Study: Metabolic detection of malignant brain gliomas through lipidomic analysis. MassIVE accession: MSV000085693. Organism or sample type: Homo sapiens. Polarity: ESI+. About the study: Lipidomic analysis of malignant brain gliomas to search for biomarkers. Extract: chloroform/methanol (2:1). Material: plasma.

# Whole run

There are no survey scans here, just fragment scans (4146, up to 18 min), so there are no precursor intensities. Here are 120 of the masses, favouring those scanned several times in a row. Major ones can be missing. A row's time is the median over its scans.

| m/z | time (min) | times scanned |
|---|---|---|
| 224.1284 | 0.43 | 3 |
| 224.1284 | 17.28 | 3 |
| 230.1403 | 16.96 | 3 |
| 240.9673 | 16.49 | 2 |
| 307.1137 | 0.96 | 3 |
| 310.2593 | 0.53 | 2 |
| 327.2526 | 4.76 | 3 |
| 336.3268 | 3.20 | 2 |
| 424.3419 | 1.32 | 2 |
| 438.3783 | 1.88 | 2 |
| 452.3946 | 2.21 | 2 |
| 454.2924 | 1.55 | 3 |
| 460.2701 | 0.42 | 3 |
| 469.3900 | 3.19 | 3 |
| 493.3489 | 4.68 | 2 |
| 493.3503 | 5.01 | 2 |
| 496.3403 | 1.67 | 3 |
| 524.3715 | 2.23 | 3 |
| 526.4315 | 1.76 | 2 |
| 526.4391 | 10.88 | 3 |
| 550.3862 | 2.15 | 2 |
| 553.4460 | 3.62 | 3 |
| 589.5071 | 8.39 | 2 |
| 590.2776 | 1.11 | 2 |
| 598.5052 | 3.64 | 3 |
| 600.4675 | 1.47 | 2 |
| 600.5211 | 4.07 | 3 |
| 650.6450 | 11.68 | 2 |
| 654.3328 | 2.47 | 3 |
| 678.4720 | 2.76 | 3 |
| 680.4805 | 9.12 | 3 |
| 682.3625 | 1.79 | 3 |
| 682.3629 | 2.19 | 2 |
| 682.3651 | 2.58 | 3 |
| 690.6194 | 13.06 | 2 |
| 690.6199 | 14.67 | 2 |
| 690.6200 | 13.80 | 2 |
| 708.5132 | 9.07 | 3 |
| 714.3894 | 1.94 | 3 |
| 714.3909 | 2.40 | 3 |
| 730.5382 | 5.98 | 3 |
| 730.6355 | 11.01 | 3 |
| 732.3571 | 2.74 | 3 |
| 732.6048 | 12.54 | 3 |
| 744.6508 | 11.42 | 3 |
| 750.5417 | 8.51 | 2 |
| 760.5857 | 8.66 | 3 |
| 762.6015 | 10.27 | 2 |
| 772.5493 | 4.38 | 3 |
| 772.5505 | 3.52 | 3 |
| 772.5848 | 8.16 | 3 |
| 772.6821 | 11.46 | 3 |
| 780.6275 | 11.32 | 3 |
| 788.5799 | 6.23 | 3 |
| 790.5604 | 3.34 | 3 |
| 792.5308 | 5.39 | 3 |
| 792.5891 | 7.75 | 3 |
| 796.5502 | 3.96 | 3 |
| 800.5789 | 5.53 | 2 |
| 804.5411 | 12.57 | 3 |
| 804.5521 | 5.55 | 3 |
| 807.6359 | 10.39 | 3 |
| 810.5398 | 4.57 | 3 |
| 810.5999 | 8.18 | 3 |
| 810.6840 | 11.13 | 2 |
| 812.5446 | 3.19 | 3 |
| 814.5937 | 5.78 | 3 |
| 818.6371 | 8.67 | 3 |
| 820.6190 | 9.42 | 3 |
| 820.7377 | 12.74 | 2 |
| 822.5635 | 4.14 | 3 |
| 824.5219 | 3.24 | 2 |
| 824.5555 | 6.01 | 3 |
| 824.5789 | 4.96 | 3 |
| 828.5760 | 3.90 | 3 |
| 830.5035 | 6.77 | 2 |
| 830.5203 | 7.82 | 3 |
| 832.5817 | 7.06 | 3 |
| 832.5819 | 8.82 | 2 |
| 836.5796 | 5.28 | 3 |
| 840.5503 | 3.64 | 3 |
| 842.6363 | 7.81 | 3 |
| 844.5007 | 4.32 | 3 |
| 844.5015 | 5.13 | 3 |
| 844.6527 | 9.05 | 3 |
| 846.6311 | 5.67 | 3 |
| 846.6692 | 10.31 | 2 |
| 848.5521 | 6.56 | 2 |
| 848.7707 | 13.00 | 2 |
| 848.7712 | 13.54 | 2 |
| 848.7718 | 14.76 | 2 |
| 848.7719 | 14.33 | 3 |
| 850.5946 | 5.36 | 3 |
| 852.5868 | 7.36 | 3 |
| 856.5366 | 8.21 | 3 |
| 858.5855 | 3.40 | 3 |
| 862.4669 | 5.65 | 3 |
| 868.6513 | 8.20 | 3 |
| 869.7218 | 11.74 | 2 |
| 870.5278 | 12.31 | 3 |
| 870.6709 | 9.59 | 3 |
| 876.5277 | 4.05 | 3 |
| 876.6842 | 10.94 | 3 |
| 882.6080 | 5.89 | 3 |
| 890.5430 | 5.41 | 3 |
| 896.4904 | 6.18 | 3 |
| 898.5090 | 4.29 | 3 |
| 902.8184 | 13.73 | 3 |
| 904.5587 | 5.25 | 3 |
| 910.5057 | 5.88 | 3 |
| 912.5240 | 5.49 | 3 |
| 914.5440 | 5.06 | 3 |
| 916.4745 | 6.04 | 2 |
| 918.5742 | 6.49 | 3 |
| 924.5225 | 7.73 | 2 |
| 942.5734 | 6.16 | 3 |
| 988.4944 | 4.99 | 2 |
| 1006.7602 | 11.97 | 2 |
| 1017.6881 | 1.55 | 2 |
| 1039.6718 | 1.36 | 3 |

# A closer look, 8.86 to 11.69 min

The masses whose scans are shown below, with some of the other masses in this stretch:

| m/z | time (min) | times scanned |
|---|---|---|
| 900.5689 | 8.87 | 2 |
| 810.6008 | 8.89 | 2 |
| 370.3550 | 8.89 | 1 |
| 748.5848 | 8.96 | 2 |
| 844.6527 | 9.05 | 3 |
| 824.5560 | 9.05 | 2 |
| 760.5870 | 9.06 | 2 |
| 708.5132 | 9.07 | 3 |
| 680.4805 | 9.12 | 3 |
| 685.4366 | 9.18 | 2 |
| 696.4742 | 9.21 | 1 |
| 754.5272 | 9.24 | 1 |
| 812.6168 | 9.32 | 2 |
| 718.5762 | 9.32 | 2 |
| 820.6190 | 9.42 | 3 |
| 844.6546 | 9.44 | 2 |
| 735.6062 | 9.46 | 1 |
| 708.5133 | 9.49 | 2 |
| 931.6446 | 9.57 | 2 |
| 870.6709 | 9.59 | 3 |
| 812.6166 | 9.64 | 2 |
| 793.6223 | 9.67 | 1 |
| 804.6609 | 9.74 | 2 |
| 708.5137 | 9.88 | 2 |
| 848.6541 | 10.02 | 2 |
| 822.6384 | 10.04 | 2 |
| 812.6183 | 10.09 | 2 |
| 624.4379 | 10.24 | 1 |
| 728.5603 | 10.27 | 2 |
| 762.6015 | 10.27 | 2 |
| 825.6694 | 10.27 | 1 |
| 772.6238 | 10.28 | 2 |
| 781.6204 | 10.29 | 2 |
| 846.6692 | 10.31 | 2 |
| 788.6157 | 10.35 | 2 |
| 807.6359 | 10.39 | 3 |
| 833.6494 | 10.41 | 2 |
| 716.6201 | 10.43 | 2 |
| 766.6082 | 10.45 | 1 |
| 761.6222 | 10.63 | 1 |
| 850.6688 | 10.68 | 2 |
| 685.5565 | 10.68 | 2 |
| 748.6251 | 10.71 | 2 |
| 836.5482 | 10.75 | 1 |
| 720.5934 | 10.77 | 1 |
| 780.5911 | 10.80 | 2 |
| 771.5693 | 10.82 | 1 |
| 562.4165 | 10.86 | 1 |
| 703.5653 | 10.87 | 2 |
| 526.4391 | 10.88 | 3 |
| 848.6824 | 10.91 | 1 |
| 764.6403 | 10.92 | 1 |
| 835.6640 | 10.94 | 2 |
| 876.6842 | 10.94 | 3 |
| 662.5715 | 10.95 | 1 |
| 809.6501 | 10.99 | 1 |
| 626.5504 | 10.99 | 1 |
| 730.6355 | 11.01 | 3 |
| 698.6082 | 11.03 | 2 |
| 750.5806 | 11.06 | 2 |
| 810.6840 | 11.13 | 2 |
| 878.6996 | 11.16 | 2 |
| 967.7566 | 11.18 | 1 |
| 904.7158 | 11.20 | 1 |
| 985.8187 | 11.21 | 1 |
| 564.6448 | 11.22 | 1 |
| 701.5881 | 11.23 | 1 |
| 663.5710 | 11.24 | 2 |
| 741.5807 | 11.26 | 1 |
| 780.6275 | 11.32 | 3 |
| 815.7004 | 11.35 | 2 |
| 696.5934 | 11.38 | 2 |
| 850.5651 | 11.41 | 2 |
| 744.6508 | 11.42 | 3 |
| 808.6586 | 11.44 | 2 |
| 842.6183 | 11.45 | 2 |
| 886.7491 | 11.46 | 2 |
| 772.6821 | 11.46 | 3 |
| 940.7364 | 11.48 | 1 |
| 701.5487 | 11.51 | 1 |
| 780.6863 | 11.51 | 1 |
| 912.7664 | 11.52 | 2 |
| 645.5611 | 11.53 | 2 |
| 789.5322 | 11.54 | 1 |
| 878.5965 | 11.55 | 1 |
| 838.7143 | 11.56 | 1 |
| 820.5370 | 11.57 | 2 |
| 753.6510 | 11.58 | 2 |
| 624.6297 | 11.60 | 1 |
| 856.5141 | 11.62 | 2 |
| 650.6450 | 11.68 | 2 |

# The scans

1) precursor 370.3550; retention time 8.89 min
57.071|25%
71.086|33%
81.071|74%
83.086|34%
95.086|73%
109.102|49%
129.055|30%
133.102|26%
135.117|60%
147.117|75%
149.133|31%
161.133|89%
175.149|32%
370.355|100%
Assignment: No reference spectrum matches. Formula: undetermined. Fragments with one fitting formula: 161.133 C12H17+, 149.133 C11H17+, 147.117 C11H15+, 135.117 C10H15+, 133.102 C10H13+, 109.102 C8H13+, 95.086 C7H11+, 83.086 C6H11+, 81.071 C6H9+, 71.086 C5H11+, 57.071 C4H9+.

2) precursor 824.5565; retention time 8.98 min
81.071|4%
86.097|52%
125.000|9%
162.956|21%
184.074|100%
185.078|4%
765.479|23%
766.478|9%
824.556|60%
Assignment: Likely the lipid PC 36:2 (C44H84NO8P, [M+K]+). This ion alone may not settle the call.
Assigned peaks: m/z 824.556 C44H84KNO8P+ precursor; m/z 766.478 C40H74KNO8P+ (C4H10 lost); m/z 162.956 C2H5KO4P+; m/z 86.097 C5H12N+; m/z 81.071 C6H9+

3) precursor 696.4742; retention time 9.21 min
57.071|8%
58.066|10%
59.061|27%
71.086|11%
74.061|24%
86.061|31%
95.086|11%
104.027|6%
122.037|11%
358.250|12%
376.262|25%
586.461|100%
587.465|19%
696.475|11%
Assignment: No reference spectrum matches. Formula: undetermined. Fragments with one fitting formula: 95.086 C7H11+, 86.061 C4H8NO+, 74.061 C3H8NO+, 71.086 C5H11+, 59.061 C2H7N2+, 58.066 C3H8N+, 57.071 C4H9+.

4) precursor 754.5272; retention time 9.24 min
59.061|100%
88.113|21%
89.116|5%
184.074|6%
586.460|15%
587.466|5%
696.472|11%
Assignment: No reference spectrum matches. Formula: undetermined. Fragments with one fitting formula: 88.113 C5H14N+, 59.061 C2H7N2+.

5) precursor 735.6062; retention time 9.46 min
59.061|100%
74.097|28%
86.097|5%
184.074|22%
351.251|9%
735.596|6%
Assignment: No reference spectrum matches. Formula candidates: C40H83N2O9+, score 0.10; C40H84N2O7P+, score 0.09. Fragments with one fitting formula: 74.097 C4H12N+, 59.061 C2H7N2+.

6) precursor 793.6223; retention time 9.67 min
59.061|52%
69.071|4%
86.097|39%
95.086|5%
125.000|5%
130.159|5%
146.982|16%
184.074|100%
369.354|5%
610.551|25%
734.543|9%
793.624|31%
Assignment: Best ion formula, uncertain: C44H87N2NaO6P+. This ion alone may not settle the call.
Assigned peaks: m/z 793.624 C44H87N2NaO6P+ precursor; m/z 369.354 C27H45+; m/z 146.982 C2H5NaO4P+; m/z 130.159 C8H20N+; m/z 95.086 C7H11+; m/z 86.097 C5H12N+; m/z 69.071 C5H9+; m/z 59.061 C2H7N2+

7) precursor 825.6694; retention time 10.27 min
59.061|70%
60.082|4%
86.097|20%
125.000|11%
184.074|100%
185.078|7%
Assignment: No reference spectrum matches. Formula: undetermined. Fragments with one fitting formula: 86.097 C5H12N+, 59.061 C2H7N2+.

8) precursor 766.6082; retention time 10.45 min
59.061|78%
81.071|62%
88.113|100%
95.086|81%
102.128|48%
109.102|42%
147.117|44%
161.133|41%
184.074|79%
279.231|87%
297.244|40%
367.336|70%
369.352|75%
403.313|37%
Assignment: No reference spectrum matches. Formula: undetermined. Fragments with one fitting formula: 161.133 C12H17+, 147.117 C11H15+, 109.102 C8H13+, 102.128 C6H16N+, 95.086 C7H11+, 88.113 C5H14N+, 81.071 C6H9+, 59.061 C2H7N2+.

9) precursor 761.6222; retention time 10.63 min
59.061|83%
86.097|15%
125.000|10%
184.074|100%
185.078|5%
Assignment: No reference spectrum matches. Formula: undetermined. Fragments with one fitting formula: 86.097 C5H12N+, 59.061 C2H7N2+.

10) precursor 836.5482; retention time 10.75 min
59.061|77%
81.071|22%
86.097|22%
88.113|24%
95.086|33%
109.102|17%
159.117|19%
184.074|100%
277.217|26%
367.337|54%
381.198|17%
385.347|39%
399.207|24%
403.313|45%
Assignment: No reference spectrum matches. Formula: undetermined. Fragments with one fitting formula: 159.117 C12H15+, 109.102 C8H13+, 95.086 C7H11+, 88.113 C5H14N+, 86.097 C5H12N+, 81.071 C6H9+, 59.061 C2H7N2+.

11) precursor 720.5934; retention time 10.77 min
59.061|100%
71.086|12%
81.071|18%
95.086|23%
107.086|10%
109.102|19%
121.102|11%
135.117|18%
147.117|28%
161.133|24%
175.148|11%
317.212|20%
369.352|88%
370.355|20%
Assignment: Best ion formula, uncertain: C45H79NNaO4+. This ion alone may not settle the call.
Assigned peaks: m/z 175.148 C13H19+; m/z 161.133 C12H17+; m/z 147.117 C11H15+; m/z 135.117 C10H15+; m/z 121.102 C9H13+; m/z 109.102 C8H13+; m/z 107.086 C8H11+; m/z 95.086 C7H11+; m/z 81.071 C6H9+; m/z 71.086 C5H11+

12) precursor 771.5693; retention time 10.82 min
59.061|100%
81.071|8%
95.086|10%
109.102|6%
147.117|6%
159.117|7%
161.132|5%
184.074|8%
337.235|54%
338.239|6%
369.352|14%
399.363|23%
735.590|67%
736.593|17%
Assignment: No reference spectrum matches. Formula: undetermined. Fragments with one fitting formula: 159.117 C12H15+, 147.117 C11H15+, 109.102 C8H13+, 95.086 C7H11+, 81.071 C6H9+, 59.061 C2H7N2+.

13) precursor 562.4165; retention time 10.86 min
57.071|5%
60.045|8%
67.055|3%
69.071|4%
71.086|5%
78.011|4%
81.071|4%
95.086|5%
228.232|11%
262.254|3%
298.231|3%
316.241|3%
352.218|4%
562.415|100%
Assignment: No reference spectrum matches. Formula: undetermined. Fragments with one fitting formula: 95.086 C7H11+, 81.071 C6H9+, 71.086 C5H11+, 69.071 C5H9+, 67.055 C5H7+, 60.045 C2H6NO+, 57.071 C4H9+.

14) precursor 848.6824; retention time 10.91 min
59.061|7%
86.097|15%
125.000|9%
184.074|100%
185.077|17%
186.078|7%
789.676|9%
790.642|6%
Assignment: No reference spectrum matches. Formula: undetermined. Fragments with one fitting formula: 86.097 C5H12N+, 59.061 C2H7N2+.

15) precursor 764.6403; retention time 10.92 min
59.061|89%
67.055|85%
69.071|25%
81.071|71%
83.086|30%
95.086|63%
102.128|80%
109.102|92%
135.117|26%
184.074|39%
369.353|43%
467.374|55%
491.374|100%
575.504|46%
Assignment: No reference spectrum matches. Formula: undetermined. Fragments with one fitting formula: 135.117 C10H15+, 109.102 C8H13+, 102.128 C6H16N+, 95.086 C7H11+, 83.086 C6H11+, 81.071 C6H9+, 69.071 C5H9+, 67.055 C5H7+, 59.061 C2H7N2+.

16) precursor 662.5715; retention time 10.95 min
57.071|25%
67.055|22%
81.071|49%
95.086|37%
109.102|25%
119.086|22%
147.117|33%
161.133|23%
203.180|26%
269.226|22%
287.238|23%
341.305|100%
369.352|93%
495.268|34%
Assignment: C41H76NO5+; most likely C41H72O5 as [M+NH4]+. No structure assigned. Class: Glycerolipids.
Assigned peaks: m/z 369.352 C27H45+; m/z 341.305 C21H41O3+; m/z 287.238 C20H31O+; m/z 269.226 C20H29+; m/z 203.180 C15H23+; m/z 161.133 C12H17+; m/z 147.117 C11H15+; m/z 119.086 C9H11+; m/z 109.102 C8H13+; m/z 95.086 C7H11+; m/z 81.071 C6H9+; m/z 67.055 C5H7+; m/z 57.071 C4H9+

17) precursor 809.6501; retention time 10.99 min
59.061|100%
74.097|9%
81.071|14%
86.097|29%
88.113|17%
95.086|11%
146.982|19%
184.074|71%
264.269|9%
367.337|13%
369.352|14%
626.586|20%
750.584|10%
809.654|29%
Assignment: A weak lead: SM 40:1;O2, C45H91N2O6P, [M+Na]+.
Assigned peaks: m/z 809.654 C45H91N2NaO6P+ precursor; m/z 750.584 C42H82NNaO6P+ (C3H9N lost); m/z 146.982 C2H5NaO4P+; m/z 95.086 C7H11+; m/z 88.113 C5H14N+; m/z 86.097 C5H12N+; m/z 81.071 C6H9+; m/z 74.097 C4H12N+; m/z 59.061 C2H7N2+

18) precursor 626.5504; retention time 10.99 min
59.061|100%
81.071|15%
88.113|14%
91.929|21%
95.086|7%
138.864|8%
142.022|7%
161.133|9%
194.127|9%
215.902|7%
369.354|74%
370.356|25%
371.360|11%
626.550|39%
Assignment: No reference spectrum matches. Formula: undetermined. Fragments with one fitting formula: 161.133 C12H17+, 95.086 C7H11+, 88.113 C5H14N+, 81.071 C6H9+, 59.061 C2H7N2+.

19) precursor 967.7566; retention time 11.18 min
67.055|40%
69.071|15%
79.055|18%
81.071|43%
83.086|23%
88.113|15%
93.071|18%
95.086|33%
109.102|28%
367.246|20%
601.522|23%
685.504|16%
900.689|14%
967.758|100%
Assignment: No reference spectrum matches. Formula: undetermined. Fragments with one fitting formula: 109.102 C8H13+, 95.086 C7H11+, 93.071 C7H9+, 88.113 C5H14N+, 83.086 C6H11+, 81.071 C6H9+, 79.055 C6H7+, 69.071 C5H9+, 67.055 C5H7+.

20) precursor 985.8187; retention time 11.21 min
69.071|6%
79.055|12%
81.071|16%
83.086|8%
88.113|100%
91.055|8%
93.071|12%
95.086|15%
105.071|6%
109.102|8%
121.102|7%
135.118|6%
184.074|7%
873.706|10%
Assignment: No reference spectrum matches. Formula: undetermined. Fragments with one fitting formula: 135.118 C10H15+, 121.102 C9H13+, 109.102 C8H13+, 105.071 C8H9+, 95.086 C7H11+, 93.071 C7H9+, 91.055 C7H7+, 88.113 C5H14N+, 83.086 C6H11+, 81.071 C6H9+, 79.055 C6H7+, 69.071 C5H9+.

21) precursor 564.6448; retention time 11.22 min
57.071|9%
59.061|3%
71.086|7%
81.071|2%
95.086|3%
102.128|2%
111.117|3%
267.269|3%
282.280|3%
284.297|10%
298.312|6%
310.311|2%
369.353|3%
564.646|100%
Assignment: Best ion formula, uncertain: C39H82N+.

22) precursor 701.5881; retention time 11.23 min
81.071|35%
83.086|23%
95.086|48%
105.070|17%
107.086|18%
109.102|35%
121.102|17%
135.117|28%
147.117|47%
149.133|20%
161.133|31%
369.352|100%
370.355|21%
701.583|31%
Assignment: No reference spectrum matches. Formula candidates: C48H77O3+, score 0.29; C41H81O8+, score 0.19. Fragments with one fitting formula: 161.133 C12H17+, 149.133 C11H17+, 147.117 C11H15+, 135.117 C10H15+, 121.102 C9H13+, 109.102 C8H13+, 107.086 C8H11+, 105.070 C8H9+, 95.086 C7H11+, 83.086 C6H11+, 81.071 C6H9+.

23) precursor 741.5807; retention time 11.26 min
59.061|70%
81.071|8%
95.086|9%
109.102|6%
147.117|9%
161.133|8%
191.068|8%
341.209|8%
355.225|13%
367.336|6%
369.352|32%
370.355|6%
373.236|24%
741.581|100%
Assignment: Best ion formula, uncertain: C48H78NaO4+. This ion alone may not settle the call.
Assigned peaks: m/z 741.581 C48H78NaO4+ precursor; m/z 373.236 C21H34NaO4+; m/z 355.225 C21H32NaO3+; m/z 341.209 C20H30NaO3+; m/z 191.068 C9H12NaO3+; m/z 161.133 C12H17+; m/z 147.117 C11H15+; m/z 109.102 C8H13+; m/z 95.086 C7H11+; m/z 81.071 C6H9+

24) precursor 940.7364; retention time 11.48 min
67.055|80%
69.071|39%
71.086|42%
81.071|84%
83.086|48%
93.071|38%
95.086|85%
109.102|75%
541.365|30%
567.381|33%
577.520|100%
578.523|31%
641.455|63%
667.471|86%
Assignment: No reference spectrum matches. Formula: undetermined. Fragments with one fitting formula: 109.102 C8H13+, 95.086 C7H11+, 93.071 C7H9+, 83.086 C6H11+, 81.071 C6H9+, 71.086 C5H11+, 69.071 C5H9+, 67.055 C5H7+.

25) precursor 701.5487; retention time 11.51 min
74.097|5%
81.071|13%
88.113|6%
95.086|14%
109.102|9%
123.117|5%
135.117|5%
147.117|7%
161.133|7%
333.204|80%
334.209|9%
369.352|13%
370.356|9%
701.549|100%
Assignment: C45H74NaO4+; most likely C45H74O4 as [M+Na]+. No structure assigned. This ion alone may not settle the call.
Assigned peaks: m/z 701.549 C45H74NaO4+ precursor; m/z 333.204 C18H30NaO4+; m/z 161.133 C12H17+; m/z 147.117 C11H15+; m/z 135.117 C10H15+; m/z 123.117 C9H15+; m/z 109.102 C8H13+; m/z 95.086 C7H11+; m/z 81.071 C6H9+

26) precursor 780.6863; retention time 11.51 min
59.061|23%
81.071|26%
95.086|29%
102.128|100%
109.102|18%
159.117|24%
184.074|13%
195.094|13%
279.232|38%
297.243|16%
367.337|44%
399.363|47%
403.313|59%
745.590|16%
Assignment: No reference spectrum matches. Formula: undetermined. Fragments with one fitting formula: 159.117 C12H15+, 109.102 C8H13+, 102.128 C6H16N+, 95.086 C7H11+, 81.071 C6H9+, 59.061 C2H7N2+.

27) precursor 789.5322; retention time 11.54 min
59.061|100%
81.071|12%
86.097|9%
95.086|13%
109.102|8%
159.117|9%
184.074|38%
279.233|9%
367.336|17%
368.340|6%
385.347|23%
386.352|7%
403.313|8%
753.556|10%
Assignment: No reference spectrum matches. Formula: undetermined. Neutral losses: HCl to 753.556. Fragments with one fitting formula: 159.117 C12H15+, 109.102 C8H13+, 95.086 C7H11+, 86.097 C5H12N+, 81.071 C6H9+, 59.061 C2H7N2+.

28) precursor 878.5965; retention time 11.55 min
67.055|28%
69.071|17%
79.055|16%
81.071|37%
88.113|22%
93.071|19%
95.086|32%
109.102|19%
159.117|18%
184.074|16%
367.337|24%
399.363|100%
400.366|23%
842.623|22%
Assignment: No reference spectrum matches. Formula: undetermined. Neutral losses: HCl to 842.623. Fragments with one fitting formula: 159.117 C12H15+, 109.102 C8H13+, 95.086 C7H11+, 93.071 C7H9+, 88.113 C5H14N+, 81.071 C6H9+, 79.055 C6H7+, 69.071 C5H9+, 67.055 C5H7+.

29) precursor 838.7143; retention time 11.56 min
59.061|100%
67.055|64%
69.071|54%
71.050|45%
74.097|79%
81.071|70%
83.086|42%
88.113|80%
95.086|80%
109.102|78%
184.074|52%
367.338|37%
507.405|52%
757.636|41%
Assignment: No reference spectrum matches. Formula: undetermined. Fragments with one fitting formula: 109.102 C8H13+, 95.086 C7H11+, 88.113 C5H14N+, 83.086 C6H11+, 81.071 C6H9+, 74.097 C4H12N+, 71.050 C4H7O+, 69.071 C5H9+, 67.055 C5H7+, 59.061 C2H7N2+.

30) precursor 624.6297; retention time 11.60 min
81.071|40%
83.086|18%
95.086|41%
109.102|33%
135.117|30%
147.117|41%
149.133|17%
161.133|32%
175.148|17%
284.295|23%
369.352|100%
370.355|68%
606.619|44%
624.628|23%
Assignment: Ion formula C40H82NO3+; adduct and structure open. Class: Sphingolipids. A better scan would help confirm this.
Assigned peaks: m/z 624.628 C40H82NO3+ precursor; m/z 606.619 C40H80NO2+ (H2O lost); m/z 284.295 C18H38NO+; m/z 175.148 C13H19+; m/z 161.133 C12H17+; m/z 149.133 C11H17+; m/z 147.117 C11H15+; m/z 135.117 C10H15+; m/z 109.102 C8H13+; m/z 95.086 C7H11+; m/z 83.086 C6H11+; m/z 81.071 C6H9+

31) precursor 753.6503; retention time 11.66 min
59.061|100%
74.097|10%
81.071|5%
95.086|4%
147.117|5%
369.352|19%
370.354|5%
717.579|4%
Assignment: Best ion formula, uncertain: C48H85N2O4+. This ion alone may not settle the call.
Assigned peaks: m/z 147.117 C11H15+; m/z 95.086 C7H11+; m/z 81.071 C6H9+; m/z 74.097 C4H12N+; m/z 59.061 C2H7N2+

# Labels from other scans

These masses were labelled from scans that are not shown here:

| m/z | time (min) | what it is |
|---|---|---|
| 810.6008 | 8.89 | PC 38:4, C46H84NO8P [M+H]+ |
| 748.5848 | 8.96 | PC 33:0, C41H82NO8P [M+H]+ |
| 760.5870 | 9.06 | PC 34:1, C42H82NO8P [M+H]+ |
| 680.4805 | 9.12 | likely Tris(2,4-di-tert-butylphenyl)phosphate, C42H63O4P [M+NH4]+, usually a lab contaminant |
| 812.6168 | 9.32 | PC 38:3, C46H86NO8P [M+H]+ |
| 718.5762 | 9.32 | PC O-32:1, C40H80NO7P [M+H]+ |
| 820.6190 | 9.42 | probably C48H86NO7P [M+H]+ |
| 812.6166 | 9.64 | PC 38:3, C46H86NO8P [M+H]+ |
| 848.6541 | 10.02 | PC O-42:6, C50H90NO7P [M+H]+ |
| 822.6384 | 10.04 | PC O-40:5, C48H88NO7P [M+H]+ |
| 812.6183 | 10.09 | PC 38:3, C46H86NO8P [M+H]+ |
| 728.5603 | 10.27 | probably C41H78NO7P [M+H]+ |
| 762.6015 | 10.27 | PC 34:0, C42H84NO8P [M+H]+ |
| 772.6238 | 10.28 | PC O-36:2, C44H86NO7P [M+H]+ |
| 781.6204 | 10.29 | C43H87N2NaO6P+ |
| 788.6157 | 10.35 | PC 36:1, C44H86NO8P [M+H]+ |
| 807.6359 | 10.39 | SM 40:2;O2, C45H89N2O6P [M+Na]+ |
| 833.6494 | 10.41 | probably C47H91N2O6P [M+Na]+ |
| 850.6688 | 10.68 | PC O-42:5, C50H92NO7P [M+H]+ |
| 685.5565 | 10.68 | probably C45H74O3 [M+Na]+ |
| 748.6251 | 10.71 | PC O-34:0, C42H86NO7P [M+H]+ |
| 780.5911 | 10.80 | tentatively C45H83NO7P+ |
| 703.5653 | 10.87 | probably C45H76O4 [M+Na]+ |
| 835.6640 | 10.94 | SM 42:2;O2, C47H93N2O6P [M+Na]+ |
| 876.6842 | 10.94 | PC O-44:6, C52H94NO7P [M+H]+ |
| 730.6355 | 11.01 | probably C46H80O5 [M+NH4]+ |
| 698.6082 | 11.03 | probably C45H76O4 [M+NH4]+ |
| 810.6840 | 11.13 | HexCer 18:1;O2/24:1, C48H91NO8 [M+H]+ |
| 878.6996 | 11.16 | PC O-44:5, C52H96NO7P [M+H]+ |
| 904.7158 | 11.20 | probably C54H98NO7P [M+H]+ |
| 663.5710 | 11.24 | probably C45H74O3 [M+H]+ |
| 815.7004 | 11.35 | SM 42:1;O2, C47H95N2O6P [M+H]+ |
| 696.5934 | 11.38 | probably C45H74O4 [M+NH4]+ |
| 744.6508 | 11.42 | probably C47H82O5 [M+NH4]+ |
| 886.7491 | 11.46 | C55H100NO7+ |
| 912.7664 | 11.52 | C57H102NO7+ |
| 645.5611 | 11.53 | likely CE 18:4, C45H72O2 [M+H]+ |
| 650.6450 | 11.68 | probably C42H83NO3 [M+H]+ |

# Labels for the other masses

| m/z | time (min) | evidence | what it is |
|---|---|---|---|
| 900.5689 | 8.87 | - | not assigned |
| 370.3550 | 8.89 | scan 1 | not assigned |
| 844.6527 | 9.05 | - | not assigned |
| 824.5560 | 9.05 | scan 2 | likely PC 36:2, C44H84NO8P [M+K]+ |
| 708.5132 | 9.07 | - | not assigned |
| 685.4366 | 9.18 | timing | probably [M+Na]+ of the molecule that gives 680.4805 (likely Tris(2,4-di-tert-butylphenyl)phosphate), usually a lab contaminant |
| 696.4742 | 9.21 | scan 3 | not assigned |
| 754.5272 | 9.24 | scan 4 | not assigned |
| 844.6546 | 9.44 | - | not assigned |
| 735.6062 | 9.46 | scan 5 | not assigned |
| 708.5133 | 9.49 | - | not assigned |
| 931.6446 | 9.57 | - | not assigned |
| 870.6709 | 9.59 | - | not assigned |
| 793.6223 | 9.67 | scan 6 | tentatively C44H87N2NaO6P+ |
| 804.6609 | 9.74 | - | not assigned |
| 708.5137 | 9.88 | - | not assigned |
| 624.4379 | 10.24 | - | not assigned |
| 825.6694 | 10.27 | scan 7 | not assigned |
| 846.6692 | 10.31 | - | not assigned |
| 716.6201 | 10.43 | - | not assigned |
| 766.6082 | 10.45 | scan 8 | not assigned |
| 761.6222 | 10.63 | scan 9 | not assigned |
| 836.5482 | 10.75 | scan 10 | not assigned |
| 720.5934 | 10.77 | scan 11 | tentatively C45H79NNaO4+ |
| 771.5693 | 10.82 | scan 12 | not assigned |
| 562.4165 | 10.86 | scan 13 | not assigned |
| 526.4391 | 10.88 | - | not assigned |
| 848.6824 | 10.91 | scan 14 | not assigned |
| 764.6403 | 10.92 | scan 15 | not assigned |
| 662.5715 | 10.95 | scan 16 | probably C41H72O5 [M+NH4]+ |
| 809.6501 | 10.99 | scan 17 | tentatively SM 40:1;O2, C45H91N2O6P [M+Na]+ |
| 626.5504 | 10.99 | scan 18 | not assigned |
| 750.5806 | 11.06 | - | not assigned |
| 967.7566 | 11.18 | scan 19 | not assigned |
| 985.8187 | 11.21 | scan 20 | not assigned |
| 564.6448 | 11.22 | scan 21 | tentatively C39H82N+ |
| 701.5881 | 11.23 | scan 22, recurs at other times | not assigned (perhaps background, or a peak's tail) |
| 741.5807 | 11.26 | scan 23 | tentatively C48H78NaO4+ |
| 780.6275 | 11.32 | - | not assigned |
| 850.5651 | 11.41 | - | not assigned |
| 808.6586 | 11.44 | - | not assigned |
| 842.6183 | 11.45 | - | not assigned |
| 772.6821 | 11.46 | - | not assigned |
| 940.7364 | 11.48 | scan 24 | not assigned |
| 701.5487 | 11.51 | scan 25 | probably C45H74O4 [M+Na]+ |
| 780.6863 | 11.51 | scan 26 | not assigned |
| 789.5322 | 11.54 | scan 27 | not assigned |
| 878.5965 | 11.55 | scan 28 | not assigned |
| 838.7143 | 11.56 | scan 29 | not assigned |
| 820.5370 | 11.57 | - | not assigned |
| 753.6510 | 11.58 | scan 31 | tentatively C48H85N2O4+ |
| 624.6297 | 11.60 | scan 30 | probably C40H82NO3+ |
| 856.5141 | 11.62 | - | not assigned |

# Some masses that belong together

- At 9.12 min, 2 masses probably come from one molecule, likely Tris(2,4-di-tert-butylphenyl)phosphate (C42H63O4P), usually a lab contaminant: 680.4805 [M+NH4]+ and 685.4366 [M+Na]+.